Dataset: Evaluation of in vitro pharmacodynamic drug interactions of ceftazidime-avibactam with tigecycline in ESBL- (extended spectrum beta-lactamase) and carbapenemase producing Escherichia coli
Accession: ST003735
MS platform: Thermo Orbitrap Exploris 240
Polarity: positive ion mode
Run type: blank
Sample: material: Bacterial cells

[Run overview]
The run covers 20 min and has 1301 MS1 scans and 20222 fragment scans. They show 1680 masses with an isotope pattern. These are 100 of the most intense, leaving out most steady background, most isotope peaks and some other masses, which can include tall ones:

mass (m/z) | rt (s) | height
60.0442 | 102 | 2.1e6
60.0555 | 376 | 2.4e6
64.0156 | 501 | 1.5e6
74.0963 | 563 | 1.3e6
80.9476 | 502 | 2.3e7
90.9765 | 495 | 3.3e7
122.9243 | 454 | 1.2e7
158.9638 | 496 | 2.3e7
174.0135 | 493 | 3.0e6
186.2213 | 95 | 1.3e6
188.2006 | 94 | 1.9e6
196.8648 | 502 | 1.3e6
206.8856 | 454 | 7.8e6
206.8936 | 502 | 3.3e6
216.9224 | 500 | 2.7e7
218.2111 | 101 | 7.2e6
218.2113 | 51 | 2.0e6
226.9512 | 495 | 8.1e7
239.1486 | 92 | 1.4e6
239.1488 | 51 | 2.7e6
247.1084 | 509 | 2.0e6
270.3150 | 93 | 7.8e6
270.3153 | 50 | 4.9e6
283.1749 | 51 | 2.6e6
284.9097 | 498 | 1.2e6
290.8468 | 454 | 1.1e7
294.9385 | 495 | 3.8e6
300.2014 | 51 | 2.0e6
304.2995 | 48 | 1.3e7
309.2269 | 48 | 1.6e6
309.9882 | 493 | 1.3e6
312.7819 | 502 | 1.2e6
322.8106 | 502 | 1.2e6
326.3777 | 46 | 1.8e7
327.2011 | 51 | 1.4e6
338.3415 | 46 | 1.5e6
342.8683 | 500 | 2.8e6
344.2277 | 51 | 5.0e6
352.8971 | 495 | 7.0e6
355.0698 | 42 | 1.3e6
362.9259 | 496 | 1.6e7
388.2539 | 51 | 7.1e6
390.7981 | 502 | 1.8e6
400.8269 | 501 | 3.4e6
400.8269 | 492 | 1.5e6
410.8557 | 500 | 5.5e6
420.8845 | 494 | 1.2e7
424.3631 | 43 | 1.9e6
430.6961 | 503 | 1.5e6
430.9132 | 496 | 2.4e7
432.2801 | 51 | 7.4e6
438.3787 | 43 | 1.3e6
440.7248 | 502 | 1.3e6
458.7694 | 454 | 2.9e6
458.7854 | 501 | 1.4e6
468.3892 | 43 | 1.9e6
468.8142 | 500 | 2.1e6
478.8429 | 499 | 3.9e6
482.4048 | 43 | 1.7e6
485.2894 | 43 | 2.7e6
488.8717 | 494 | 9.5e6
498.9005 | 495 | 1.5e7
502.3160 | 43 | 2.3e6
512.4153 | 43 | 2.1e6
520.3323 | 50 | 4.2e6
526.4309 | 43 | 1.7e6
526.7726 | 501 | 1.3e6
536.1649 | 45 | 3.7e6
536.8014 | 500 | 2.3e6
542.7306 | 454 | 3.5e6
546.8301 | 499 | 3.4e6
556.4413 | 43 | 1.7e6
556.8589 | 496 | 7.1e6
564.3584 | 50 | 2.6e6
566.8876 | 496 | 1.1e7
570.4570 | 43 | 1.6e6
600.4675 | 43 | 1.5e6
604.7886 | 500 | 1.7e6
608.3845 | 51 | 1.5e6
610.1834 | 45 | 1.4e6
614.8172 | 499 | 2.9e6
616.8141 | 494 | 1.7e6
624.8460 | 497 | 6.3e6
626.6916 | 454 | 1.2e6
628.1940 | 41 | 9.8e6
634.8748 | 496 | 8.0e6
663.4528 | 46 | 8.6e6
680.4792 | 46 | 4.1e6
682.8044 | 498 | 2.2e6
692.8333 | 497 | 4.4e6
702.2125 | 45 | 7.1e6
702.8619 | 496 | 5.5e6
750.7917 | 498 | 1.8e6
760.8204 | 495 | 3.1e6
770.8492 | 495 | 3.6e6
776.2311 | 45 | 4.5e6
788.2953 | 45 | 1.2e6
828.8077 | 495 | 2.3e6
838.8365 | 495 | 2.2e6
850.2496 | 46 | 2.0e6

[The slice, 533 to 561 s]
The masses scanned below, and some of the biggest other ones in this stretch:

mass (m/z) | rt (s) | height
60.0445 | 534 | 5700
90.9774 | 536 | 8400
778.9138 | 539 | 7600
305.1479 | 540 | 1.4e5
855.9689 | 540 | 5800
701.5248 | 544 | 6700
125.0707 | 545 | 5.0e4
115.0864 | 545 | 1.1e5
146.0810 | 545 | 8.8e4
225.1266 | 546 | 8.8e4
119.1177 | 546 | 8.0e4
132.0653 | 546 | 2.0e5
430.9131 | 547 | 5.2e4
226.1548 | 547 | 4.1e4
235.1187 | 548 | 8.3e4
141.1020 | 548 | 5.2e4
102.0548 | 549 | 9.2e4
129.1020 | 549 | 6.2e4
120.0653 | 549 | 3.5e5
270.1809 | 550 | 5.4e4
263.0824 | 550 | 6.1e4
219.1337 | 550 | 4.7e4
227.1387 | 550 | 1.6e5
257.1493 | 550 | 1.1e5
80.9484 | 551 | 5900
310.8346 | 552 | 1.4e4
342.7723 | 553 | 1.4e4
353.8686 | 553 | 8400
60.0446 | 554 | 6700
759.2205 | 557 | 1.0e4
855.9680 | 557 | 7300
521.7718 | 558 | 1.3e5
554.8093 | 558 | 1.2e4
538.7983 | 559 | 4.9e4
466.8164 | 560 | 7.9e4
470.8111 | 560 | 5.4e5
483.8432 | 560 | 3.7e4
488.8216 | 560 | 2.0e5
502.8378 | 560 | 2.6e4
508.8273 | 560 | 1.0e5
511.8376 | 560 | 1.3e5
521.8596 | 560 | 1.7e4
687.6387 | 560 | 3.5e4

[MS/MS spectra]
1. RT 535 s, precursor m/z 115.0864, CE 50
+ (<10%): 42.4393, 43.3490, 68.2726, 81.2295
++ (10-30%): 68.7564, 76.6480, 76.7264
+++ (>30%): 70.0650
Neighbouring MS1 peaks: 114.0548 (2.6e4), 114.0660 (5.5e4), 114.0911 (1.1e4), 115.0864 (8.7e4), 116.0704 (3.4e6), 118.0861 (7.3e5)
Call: Ion formula C5H11N2O+; adduct and structure open. Estimated probability 0.98. Class: Carboxylic acids and derivatives. A better scan would help confirm this.
Peak assignments: m/z 70.0650 C4H8N+ loss of CH3NO

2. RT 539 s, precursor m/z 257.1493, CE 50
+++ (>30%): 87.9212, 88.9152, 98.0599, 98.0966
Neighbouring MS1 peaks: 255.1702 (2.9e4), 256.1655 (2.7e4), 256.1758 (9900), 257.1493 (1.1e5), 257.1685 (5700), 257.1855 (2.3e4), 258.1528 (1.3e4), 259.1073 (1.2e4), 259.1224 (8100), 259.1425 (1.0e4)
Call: Best ion formula, uncertain: C12H21N2O4+. Estimated probability 0.54.
Peak assignments: m/z 98.0966 C6H12N+; m/z 98.0599 C5H8NO+

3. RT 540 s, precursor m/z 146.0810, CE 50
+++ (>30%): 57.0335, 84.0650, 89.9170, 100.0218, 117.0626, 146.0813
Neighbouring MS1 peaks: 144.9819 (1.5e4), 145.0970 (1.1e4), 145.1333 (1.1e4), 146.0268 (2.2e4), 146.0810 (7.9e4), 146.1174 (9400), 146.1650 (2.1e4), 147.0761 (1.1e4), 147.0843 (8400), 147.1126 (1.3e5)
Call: Best ion formula, uncertain: C6H12NO3+.

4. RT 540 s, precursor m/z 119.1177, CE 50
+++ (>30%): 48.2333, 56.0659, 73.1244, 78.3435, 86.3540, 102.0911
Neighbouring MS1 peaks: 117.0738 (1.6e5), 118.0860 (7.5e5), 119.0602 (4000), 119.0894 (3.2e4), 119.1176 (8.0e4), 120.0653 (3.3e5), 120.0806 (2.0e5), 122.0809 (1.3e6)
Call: Ion formula C5H15N2O+; adduct and structure open. A better scan would help confirm this. Much of the strong signal is not assigned to this ion.

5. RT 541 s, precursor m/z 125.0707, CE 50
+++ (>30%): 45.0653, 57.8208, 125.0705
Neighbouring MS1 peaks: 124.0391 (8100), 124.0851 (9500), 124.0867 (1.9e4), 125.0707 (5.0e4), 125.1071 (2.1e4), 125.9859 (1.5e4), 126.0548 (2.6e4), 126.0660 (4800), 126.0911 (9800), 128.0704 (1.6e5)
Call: Best ion formula, uncertain: C6H9N2O+. Possibly formed in the source. Much of the strong signal is not assigned to this ion.

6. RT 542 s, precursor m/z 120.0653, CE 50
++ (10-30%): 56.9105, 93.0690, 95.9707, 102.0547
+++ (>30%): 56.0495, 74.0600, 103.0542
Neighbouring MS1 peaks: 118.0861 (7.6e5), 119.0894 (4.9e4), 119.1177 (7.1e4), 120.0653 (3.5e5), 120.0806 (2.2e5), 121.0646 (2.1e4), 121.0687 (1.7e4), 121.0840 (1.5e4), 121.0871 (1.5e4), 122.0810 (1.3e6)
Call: Likely formula C4H9NO3 ([M+H]+, ion C4H10NO3+).

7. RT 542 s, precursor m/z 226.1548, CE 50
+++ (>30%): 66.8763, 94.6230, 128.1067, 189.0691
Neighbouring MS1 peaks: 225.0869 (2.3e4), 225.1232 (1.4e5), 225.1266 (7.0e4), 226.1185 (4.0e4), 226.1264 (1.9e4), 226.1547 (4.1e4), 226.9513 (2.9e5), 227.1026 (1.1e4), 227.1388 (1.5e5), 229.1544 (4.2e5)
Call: Ion formula C11H20N3O2+; adduct and structure open. A better scan would help confirm this. Much of the strong signal is not assigned to this ion. The spectrum may be mixed.

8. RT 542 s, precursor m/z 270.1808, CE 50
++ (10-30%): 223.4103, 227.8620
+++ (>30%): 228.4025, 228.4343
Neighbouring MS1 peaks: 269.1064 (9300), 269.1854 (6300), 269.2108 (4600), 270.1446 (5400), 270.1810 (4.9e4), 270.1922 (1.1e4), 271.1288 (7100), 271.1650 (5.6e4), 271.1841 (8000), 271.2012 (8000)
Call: Ion formula C13H24N3O3+; adduct and structure open. A better scan would help confirm this. Much of the strong signal is not assigned to this ion.

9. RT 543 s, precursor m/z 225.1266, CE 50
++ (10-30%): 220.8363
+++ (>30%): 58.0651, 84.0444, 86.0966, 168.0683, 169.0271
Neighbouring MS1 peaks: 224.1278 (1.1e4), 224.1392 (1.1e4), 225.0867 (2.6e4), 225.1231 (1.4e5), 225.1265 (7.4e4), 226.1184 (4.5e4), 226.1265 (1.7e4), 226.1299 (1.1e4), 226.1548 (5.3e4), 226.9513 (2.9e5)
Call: Ion formula C8H21N2O3S+; adduct and structure open. Estimated probability 0.98. Class: Organic sulfonic acids and derivatives. A better scan would help confirm this. The spectrum may be mixed.
Peak assignments: m/z 168.0683 C5H14NO3S+ loss of C3H7N; m/z 86.0966 C5H12N+; m/z 84.0444 C4H6NO+; m/z 58.0651 C3H8N+

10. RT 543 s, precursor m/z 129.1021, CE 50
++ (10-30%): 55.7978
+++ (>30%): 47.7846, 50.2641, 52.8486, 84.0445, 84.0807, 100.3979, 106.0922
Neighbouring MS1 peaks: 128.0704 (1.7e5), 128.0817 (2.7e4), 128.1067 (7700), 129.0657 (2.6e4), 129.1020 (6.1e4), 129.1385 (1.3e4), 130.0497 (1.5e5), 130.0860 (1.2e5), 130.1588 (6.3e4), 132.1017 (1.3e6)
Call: Likely formula C6H12N2O ([M+H]+, ion C6H13N2O+). Much of the strong signal is not assigned to this ion.

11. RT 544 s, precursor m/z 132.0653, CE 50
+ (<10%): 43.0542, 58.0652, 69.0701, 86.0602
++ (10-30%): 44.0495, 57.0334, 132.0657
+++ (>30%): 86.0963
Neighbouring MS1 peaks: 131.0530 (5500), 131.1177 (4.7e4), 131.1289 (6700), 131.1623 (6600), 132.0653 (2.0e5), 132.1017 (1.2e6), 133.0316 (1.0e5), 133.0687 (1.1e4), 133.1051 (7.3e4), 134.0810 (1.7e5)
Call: Ion formula C5H10NO3+; adduct and structure open. Much of the strong signal is not assigned to this ion. The spectrum may be mixed.

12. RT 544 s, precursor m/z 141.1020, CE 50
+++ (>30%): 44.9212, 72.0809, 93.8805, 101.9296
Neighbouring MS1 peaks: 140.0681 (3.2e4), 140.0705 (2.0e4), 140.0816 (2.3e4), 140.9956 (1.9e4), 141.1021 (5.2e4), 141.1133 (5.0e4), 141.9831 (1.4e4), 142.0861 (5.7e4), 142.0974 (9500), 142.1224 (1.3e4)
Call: Likely formula C7H12N2O ([M+H]+, ion C7H13N2O+). Much of the strong signal is not assigned to this ion. The spectrum may be mixed.

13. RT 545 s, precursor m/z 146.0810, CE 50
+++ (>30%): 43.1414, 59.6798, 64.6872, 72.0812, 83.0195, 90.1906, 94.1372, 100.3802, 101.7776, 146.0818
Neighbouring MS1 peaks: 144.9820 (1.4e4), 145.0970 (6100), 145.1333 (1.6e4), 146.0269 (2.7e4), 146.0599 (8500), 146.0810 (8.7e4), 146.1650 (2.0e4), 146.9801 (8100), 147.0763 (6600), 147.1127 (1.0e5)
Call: Ion formula C6H12NO3+; adduct and structure open. This ion alone may not settle the call. Much of the strong signal is not assigned to this ion.

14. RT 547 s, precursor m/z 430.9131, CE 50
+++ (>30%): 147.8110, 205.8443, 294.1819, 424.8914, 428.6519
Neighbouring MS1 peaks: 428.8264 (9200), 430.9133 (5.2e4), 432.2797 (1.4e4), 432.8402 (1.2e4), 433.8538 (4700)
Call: Reads as salt cluster ion. Estimated probability 0.65.

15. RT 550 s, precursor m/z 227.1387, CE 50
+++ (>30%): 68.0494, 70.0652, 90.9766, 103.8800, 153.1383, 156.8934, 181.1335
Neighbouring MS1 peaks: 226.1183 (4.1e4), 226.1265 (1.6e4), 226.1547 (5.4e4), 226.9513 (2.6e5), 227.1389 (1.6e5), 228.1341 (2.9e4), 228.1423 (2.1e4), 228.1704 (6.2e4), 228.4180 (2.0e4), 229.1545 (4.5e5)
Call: Likely formula C11H18N2O3 ([M+H]+, ion C11H19N2O3+). Estimated probability 0.86. Class: Carboxylic acids and derivatives. The spectrum may be mixed.
Peak assignments: m/z 181.1335 C10H17N2O+ loss of CH2O2; m/z 153.1383 C9H17N2+ loss of C2H2O3; m/z 70.0652 C4H8N+; m/z 68.0494 C4H6N+

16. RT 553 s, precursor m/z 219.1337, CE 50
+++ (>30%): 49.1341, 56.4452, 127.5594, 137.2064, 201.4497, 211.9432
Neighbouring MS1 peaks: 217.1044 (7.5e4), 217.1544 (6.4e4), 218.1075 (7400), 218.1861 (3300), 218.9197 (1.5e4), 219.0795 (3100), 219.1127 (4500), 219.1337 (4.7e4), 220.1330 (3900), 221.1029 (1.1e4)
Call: Ion formula C9H19N2O4+; adduct and structure open. A better scan would help confirm this. Much of the strong signal is not assigned to this ion.

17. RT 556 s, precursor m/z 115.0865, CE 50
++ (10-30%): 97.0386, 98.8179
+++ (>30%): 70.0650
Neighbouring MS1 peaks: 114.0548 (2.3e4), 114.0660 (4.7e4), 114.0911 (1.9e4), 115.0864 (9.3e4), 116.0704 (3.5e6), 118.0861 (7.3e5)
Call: Ion formula C5H11N2O+; adduct and structure open. Estimated probability 0.98. Class: Carboxylic acids and derivatives. A better scan would help confirm this.
Peak assignments: m/z 70.0650 C4H8N+ loss of CH3NO

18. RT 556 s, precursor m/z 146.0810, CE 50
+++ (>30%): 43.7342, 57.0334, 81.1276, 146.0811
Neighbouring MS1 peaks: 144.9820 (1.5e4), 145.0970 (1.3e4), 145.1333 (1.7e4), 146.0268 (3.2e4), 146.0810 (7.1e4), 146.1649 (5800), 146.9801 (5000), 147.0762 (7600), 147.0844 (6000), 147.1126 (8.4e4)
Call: Ion formula C6H12NO3+; adduct and structure open. A better scan would help confirm this.

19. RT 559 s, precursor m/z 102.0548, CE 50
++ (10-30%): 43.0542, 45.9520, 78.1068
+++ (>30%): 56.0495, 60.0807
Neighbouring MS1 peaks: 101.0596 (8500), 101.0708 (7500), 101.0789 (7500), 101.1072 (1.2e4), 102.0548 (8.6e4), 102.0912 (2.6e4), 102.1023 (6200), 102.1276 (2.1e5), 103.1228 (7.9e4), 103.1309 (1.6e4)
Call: Ion formula C4H8NO2+; adduct and structure open. Possibly formed in the source. Estimated probability 1.00.
Peak assignments: m/z 56.0495 C3H6N+ loss of CH2O2; m/z 43.0542 C3H7+ loss of CHNO2

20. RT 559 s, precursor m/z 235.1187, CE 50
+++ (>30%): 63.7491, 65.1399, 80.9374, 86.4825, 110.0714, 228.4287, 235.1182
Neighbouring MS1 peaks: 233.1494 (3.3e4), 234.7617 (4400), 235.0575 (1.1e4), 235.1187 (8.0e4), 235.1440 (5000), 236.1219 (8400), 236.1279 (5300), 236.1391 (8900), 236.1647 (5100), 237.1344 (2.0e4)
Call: Ion formula C11H15N4O2+; adduct and structure open. A better scan would help confirm this. Much of the strong signal is not assigned to this ion.

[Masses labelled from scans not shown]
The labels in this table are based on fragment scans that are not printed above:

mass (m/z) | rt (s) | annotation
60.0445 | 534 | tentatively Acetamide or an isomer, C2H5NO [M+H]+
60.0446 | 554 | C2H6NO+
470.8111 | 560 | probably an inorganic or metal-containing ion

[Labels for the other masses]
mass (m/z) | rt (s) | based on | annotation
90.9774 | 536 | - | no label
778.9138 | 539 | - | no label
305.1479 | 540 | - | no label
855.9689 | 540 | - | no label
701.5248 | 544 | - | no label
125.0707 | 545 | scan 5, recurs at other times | tentatively C6H9N2O+ (the spectrum may be mixed) (perhaps background, or a peak's tail)
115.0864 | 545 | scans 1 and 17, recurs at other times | probably C5H11N2O+ (perhaps background, or a peak's tail)
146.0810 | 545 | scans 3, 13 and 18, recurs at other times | tentatively C6H12NO3+ (perhaps background, or a peak's tail)
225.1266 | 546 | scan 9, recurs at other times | probably C8H21N2O3S+ (the spectrum may be mixed) (perhaps background, or a peak's tail)
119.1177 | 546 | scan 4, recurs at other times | probably C5H15N2O+ (the spectrum may be mixed) (perhaps background, or a peak's tail)
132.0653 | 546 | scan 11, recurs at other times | probably C5H10NO3+ (the spectrum may be mixed) (perhaps background, or a peak's tail)
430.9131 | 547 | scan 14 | probably a salt cluster ion
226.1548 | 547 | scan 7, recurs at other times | probably C11H20N3O2+ (the spectrum may be mixed) (perhaps background, or a peak's tail)
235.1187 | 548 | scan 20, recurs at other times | probably C11H15N4O2+ (the spectrum may be mixed) (perhaps background, or a peak's tail)
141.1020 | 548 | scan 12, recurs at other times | probably C7H12N2O [M+H]+ (the spectrum may be mixed) (perhaps background, or a peak's tail)
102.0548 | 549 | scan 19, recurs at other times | C4H8NO2+ (perhaps background, or a peak's tail)
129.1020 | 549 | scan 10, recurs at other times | probably C6H12N2O [M+H]+ (the spectrum may be mixed) (perhaps background, or a peak's tail)
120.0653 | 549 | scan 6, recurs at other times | probably C4H9NO3 [M+H]+ (perhaps background, or a peak's tail)
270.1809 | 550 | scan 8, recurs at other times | probably C13H24N3O3+ (the spectrum may be mixed) (perhaps background, or a peak's tail)
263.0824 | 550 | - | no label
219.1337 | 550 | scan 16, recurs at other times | probably C9H19N2O4+ (the spectrum may be mixed) (perhaps background, or a peak's tail)
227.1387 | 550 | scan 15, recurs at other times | probably C11H18N2O3 [M+H]+ (the spectrum may be mixed) (perhaps background, or a peak's tail)
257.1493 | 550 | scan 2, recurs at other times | tentatively C12H21N2O4+ (perhaps background, or a peak's tail)
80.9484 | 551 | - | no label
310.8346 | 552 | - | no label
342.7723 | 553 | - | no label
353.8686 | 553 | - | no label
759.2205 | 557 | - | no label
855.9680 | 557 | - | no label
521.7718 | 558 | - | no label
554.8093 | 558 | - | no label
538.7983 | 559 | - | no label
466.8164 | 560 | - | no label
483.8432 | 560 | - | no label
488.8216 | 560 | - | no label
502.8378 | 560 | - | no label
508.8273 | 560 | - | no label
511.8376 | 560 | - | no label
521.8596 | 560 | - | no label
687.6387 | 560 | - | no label